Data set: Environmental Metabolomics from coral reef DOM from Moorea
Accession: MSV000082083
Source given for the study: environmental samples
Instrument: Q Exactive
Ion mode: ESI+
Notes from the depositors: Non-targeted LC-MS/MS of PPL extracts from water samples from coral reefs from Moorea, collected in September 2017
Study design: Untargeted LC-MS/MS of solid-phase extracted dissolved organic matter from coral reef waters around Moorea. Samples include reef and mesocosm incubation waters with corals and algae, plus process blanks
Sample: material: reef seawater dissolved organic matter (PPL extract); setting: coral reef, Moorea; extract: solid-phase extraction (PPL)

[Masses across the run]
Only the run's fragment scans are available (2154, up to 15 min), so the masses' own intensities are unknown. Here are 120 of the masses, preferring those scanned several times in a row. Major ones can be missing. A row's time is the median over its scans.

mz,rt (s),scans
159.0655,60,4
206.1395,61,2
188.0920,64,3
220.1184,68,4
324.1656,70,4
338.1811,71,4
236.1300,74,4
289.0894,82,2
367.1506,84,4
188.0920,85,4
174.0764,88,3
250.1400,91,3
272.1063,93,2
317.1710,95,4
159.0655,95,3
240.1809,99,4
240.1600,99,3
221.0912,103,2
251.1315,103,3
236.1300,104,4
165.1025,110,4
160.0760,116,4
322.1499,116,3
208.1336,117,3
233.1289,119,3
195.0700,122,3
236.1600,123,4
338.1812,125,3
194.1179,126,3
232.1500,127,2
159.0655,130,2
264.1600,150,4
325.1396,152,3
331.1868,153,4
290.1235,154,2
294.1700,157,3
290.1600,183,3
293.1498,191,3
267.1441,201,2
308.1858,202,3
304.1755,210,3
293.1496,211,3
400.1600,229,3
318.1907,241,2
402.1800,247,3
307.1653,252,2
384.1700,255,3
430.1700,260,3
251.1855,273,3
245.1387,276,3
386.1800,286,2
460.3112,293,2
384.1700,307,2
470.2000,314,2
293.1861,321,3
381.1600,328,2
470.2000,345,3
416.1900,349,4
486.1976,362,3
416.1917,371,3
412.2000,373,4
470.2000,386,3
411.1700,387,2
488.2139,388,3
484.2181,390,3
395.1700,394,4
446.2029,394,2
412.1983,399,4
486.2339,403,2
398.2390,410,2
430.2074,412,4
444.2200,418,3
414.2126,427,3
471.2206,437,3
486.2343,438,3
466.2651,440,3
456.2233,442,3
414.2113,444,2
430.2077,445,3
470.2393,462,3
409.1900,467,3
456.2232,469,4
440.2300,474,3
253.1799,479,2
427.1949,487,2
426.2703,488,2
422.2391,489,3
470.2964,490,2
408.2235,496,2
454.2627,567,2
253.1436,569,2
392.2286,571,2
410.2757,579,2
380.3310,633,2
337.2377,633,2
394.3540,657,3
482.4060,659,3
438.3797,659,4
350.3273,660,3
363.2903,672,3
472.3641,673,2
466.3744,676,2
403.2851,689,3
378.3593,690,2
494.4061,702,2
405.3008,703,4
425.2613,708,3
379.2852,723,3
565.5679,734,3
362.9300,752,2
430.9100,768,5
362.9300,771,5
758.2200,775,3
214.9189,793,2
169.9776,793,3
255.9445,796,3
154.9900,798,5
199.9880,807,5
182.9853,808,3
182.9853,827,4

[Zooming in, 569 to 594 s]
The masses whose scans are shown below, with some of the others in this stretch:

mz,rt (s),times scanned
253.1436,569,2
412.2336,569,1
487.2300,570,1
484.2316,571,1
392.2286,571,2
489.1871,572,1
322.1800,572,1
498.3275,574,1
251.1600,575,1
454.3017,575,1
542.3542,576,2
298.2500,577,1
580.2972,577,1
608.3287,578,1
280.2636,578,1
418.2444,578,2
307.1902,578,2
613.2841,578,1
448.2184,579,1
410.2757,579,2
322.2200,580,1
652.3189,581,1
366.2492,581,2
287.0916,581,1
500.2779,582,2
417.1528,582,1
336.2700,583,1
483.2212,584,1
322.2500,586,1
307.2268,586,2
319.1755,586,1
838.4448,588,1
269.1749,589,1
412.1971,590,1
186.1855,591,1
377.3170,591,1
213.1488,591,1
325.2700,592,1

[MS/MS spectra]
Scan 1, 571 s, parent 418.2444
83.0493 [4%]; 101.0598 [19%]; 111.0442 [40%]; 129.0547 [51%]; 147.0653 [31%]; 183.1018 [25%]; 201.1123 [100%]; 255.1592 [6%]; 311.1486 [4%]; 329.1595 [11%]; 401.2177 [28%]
Ion formula C20H36NO8+; adduct and structure open. (p = 1.00)

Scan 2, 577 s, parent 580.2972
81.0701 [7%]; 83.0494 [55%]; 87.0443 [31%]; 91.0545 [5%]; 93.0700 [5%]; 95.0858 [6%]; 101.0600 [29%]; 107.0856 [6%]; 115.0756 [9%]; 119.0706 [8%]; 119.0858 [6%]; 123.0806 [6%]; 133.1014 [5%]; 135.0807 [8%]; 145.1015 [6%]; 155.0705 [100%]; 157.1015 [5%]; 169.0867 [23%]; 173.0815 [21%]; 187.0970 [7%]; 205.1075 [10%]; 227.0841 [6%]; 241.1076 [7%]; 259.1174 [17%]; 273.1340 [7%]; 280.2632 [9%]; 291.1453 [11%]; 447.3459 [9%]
Peaks explained: 173.0815 C8H13O4+, 169.0867 C9H13O3+, 155.0705 C8H11O3+, 101.0600 C5H9O2+, 87.0443 C4H7O2+, 83.0494 C5H7O+. Likely formula C26H42O13 ([M+NH4]+, ion C26H46NO13+). (p = 1.00)

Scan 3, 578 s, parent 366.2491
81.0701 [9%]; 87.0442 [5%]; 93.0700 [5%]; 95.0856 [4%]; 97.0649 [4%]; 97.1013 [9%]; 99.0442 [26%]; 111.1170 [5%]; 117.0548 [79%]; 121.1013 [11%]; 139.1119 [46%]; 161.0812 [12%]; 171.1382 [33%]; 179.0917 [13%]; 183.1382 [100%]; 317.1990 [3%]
Assigned ions: 183.1382 C11H19O2+, 179.0917 C7H15O5+, 171.1382 C10H19O2+, 139.1119 C9H15O+, 117.0548 C5H9O3+, 99.0442 C5H7O2+. Likely formula C17H32O7 ([M+NH4]+, ion C17H36NO7+). (p = 0.98)

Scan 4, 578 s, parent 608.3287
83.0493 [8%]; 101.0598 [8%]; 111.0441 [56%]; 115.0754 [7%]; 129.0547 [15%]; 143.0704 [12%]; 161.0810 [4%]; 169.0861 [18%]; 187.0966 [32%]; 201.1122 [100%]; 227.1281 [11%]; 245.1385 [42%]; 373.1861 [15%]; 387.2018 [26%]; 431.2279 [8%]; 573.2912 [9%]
Peaks explained: 387.2018 C19H31O8+, 245.1385 C12H21O5+, 201.1122 C10H17O4+, 187.0966 C9H15O4+, 169.0861 C9H13O3+, 111.0441 C6H7O2+. Likely formula C28H46O13 ([M+NH4]+, ion C28H50NO13+). (p = 0.99)

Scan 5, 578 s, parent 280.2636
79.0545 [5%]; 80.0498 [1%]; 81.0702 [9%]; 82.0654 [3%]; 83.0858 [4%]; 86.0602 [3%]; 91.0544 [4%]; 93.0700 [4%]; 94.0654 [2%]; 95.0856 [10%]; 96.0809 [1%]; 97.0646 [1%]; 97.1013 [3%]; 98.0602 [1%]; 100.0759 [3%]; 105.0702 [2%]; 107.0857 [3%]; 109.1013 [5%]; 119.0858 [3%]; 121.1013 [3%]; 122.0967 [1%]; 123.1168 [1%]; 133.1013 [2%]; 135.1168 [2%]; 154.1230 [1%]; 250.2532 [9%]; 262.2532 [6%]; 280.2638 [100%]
Peaks explained: 250.2532 C17H32N+, 95.0856 C7H11+, 81.0702 C6H9+. Ion formula C18H34NO+; adduct and structure open. (p = 0.98)

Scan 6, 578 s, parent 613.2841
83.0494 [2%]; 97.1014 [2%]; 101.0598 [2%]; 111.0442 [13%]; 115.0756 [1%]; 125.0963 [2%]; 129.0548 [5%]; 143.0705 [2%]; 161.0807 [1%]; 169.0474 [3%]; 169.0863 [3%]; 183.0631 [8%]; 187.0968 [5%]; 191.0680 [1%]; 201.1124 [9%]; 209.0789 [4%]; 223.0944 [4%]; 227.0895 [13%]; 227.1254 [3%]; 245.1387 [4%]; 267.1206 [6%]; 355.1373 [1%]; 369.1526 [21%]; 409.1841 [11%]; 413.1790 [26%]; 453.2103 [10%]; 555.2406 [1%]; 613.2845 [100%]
Appears at about the same time as scan 4, and the two masses fit one molecule, C28H46O13, as [M+NH4]+ there and [M+Na]+ here. So this ion is probably C28H46NaO13+.

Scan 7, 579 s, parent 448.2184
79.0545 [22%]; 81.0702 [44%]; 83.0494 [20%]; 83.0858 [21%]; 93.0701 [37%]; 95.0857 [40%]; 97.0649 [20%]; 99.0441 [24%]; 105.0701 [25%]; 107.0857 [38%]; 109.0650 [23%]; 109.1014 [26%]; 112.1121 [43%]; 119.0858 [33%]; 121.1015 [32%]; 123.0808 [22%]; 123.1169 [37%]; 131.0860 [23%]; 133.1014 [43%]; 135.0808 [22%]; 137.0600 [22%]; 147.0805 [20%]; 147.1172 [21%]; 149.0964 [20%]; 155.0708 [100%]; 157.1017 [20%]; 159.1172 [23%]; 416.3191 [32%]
Assigned product ions: 155.0708 C8H11O3+, 81.0702 C6H9+. Ion formula probably C20H34NO10+. (p = 0.83)

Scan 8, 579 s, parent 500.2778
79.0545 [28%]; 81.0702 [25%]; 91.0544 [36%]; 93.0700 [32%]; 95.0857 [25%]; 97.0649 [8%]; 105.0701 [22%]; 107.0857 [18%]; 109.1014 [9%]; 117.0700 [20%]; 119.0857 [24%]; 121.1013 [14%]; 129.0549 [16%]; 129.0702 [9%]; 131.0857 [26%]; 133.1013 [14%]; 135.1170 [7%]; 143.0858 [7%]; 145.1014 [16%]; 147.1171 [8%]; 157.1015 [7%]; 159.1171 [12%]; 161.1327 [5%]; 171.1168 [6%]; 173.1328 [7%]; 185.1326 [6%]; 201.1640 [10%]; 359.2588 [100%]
Fragment formulas: 359.2588 C23H35O3+, 131.0857 C10H11+, 93.0700 C7H9+, 91.0544 C7H7+, 81.0702 C6H9+, 79.0545 C6H7+. [M+H]+ of LPE 20:5, C25H42NO7P (rule-based lipid annotation).

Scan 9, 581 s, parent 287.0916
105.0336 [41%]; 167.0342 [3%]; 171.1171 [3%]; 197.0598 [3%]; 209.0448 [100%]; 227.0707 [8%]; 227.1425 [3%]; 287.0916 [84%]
Fragment formulas: 227.0707 C14H11O3+, 209.0448 C10H9O5+, 105.0336 C7H5O+. Tentatively methyl 2-(4-benzoyl-3-hydroxyphenoxy)acetate, COC(=O)COc1ccc(C(=O)c2ccccc2)c(O)c1 or a related isomer (C16H14O5, [M+H]+). (p = 0.51). Class: Benzene and substituted derivatives.
Ranked candidates for C16H14O5 [M+H]+:
- methyl 2-(4-benzoyl-3-hydroxyphenoxy)acetate, COC(=O)COc1ccc(C(=O)c2ccccc2)c(O)c1, p=0.35
- not listed, p=0.65

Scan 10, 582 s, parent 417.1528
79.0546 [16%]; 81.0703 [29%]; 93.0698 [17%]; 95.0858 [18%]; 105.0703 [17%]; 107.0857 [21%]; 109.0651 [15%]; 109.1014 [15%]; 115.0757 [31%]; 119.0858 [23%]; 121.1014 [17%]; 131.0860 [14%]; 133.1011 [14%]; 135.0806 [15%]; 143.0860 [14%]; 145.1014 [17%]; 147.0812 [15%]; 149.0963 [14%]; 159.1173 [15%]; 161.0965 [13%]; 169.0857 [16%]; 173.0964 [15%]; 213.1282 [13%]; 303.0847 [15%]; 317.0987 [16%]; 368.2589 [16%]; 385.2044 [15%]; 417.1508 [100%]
Peaks explained: 115.0757 C6H11O2+, 81.0703 C6H9+. Ion formula probably C20H26NaO8+. (p = 0.81)

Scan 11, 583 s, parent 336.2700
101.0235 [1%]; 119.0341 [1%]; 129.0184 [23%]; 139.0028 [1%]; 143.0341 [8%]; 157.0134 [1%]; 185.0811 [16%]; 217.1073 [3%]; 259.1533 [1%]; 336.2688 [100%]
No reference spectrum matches. No confident formula. Small ions: 129.0184 C5H5O4+.

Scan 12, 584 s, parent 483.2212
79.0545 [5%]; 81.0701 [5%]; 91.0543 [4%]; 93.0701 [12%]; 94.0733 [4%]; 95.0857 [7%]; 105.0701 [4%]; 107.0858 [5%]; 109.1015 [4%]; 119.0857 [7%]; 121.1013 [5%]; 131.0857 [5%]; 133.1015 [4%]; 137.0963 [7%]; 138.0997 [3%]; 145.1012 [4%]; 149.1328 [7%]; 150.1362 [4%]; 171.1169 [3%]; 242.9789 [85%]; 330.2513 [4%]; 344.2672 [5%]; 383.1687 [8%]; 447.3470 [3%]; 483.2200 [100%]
Ion formula C22H36NaO10+; adduct and structure open. Another ion of the same compound would help confirm this.

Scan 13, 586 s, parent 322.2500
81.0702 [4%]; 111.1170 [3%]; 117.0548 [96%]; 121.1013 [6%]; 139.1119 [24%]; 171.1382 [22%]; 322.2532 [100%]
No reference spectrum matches. No confident formula. Small ions: 171.1382 C10H19O2+, 139.1119 C9H15O+, 121.1013 C9H13+, 117.0548 C5H9O3+.

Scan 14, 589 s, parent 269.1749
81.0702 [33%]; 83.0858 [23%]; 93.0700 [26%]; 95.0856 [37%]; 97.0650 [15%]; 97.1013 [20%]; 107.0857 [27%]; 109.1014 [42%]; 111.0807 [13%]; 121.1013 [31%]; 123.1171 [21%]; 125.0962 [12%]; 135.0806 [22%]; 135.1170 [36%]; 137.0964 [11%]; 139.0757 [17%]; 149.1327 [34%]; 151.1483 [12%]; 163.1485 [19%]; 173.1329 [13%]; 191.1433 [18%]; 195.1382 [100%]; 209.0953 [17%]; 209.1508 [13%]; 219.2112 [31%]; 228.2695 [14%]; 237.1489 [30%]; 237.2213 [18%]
Fragment formulas: 195.1382 C12H19O2+, 149.1327 C11H17+, 135.1170 C10H15+, 109.1014 C8H13+, 95.0856 C7H11+, 81.0702 C6H9+. Likely formula C15H24O4 ([M+H]+, ion C15H25O4+). (p = 0.84)

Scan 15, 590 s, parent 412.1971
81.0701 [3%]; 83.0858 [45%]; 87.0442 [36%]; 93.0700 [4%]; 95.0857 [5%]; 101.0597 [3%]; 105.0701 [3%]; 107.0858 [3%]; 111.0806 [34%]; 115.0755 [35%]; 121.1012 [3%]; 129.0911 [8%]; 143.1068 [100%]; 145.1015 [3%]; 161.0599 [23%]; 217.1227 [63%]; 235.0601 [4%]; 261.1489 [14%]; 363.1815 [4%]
Assigned product ions: 217.1227 C14H17O2+, 143.1068 C8H15O2+, 87.0442 C4H7O2+, 83.0858 C6H11+. Likely formula C20H26O8 ([M+NH4]+, ion C20H30NO8+). (p = 0.84)

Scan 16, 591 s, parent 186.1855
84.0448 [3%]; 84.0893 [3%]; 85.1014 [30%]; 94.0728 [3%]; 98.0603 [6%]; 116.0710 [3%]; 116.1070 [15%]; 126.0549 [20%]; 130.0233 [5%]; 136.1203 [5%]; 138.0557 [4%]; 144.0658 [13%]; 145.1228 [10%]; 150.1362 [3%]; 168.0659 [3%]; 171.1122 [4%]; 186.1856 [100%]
Ion formula C11H24NO+; adduct and structure open. This scan alone may not settle the call.

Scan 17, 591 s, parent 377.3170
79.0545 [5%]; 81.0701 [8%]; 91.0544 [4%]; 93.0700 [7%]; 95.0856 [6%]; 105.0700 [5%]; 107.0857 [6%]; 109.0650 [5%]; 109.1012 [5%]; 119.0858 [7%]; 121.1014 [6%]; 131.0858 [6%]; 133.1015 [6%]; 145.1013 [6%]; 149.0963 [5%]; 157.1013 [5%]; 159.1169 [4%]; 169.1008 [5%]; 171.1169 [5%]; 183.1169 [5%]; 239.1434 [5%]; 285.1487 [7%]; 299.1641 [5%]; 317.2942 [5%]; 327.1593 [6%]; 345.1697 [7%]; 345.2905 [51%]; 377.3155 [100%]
Fragment formulas: 345.2905 C22H37N2O+, 119.0858 C9H11+, 81.0701 C6H9+. Ion formula probably C23H41N2O2+. (p = 0.52)

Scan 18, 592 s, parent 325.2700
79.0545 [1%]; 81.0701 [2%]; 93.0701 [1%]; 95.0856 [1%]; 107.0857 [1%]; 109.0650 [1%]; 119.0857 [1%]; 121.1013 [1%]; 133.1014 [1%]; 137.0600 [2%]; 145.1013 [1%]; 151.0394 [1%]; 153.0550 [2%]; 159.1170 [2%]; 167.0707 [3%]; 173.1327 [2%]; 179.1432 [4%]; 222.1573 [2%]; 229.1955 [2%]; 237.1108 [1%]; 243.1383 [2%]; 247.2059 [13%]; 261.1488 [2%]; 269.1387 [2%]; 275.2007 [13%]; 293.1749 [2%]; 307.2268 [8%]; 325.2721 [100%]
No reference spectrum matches. No confident formula. Small ions: 119.0857 C9H11+, 107.0857 C8H11+, 95.0856 C7H11+, 81.0701 C6H9+, 79.0545 C6H7+.

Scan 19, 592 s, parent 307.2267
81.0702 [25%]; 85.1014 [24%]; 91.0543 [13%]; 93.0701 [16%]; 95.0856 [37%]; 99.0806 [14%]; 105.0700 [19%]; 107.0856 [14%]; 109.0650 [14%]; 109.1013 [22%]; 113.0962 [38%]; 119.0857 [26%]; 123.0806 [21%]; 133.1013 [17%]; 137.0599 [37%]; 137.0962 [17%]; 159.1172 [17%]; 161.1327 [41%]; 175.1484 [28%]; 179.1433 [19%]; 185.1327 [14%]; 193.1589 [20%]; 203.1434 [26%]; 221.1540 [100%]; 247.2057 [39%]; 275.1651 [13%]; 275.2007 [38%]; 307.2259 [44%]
Assigned product ions: 275.2007 C18H27O2+, 247.2057 C17H27O+, 221.1540 C14H21O2+, 161.1327 C12H17+, 137.0599 C8H9O2+, 113.0962 C7H13O+. Ion formula probably C19H31O3+. (p = 0.80)

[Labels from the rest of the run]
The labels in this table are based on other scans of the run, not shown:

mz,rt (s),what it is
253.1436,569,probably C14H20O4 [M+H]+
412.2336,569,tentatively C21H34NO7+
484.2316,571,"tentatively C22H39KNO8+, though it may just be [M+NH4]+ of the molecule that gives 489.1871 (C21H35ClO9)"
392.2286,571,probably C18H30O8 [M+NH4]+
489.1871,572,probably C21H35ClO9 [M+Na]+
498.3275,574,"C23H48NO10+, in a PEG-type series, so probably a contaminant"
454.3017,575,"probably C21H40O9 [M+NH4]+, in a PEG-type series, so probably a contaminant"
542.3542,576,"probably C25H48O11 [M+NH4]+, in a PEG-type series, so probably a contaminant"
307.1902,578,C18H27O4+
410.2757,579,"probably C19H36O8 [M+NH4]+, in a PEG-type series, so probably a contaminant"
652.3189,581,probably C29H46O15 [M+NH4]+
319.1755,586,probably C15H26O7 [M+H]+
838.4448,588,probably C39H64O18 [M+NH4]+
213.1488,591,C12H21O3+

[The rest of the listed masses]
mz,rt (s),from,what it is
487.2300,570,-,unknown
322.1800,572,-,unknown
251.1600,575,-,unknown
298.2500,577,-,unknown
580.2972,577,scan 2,probably C26H42O13 [M+NH4]+
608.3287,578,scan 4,probably C28H46O13 [M+NH4]+
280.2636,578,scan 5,C18H34NO+
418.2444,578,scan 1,C20H36NO8+
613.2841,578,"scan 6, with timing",probably [M+Na]+ of the molecule that gives 608.3287 (C28H46O13)
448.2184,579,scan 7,tentatively C20H34NO10+
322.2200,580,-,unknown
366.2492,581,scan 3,"probably C17H32O7 [M+NH4]+, in a PEG-type series, so probably a contaminant"
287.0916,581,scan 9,"tentatively methyl 2-(4-benzoyl-3-hydroxyphenoxy)acetate or an isomer, C16H14O5 [M+H]+"
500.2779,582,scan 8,"LPE 20:5, C25H42NO7P [M+H]+"
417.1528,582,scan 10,tentatively C20H26NaO8+
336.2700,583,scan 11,unknown
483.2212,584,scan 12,probably C22H36NaO10+
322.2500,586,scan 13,unknown
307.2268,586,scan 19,tentatively C19H31O3+
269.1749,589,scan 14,probably C15H24O4 [M+H]+
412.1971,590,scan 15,probably C20H26O8 [M+NH4]+
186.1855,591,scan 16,probably C11H24NO+
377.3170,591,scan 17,tentatively C23H41N2O2+
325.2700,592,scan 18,unknown

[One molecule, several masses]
- At 578 s, 2 masses probably come from one molecule, C28H46O13: 608.3287 [M+NH4]+ and 613.2841 [M+Na]+.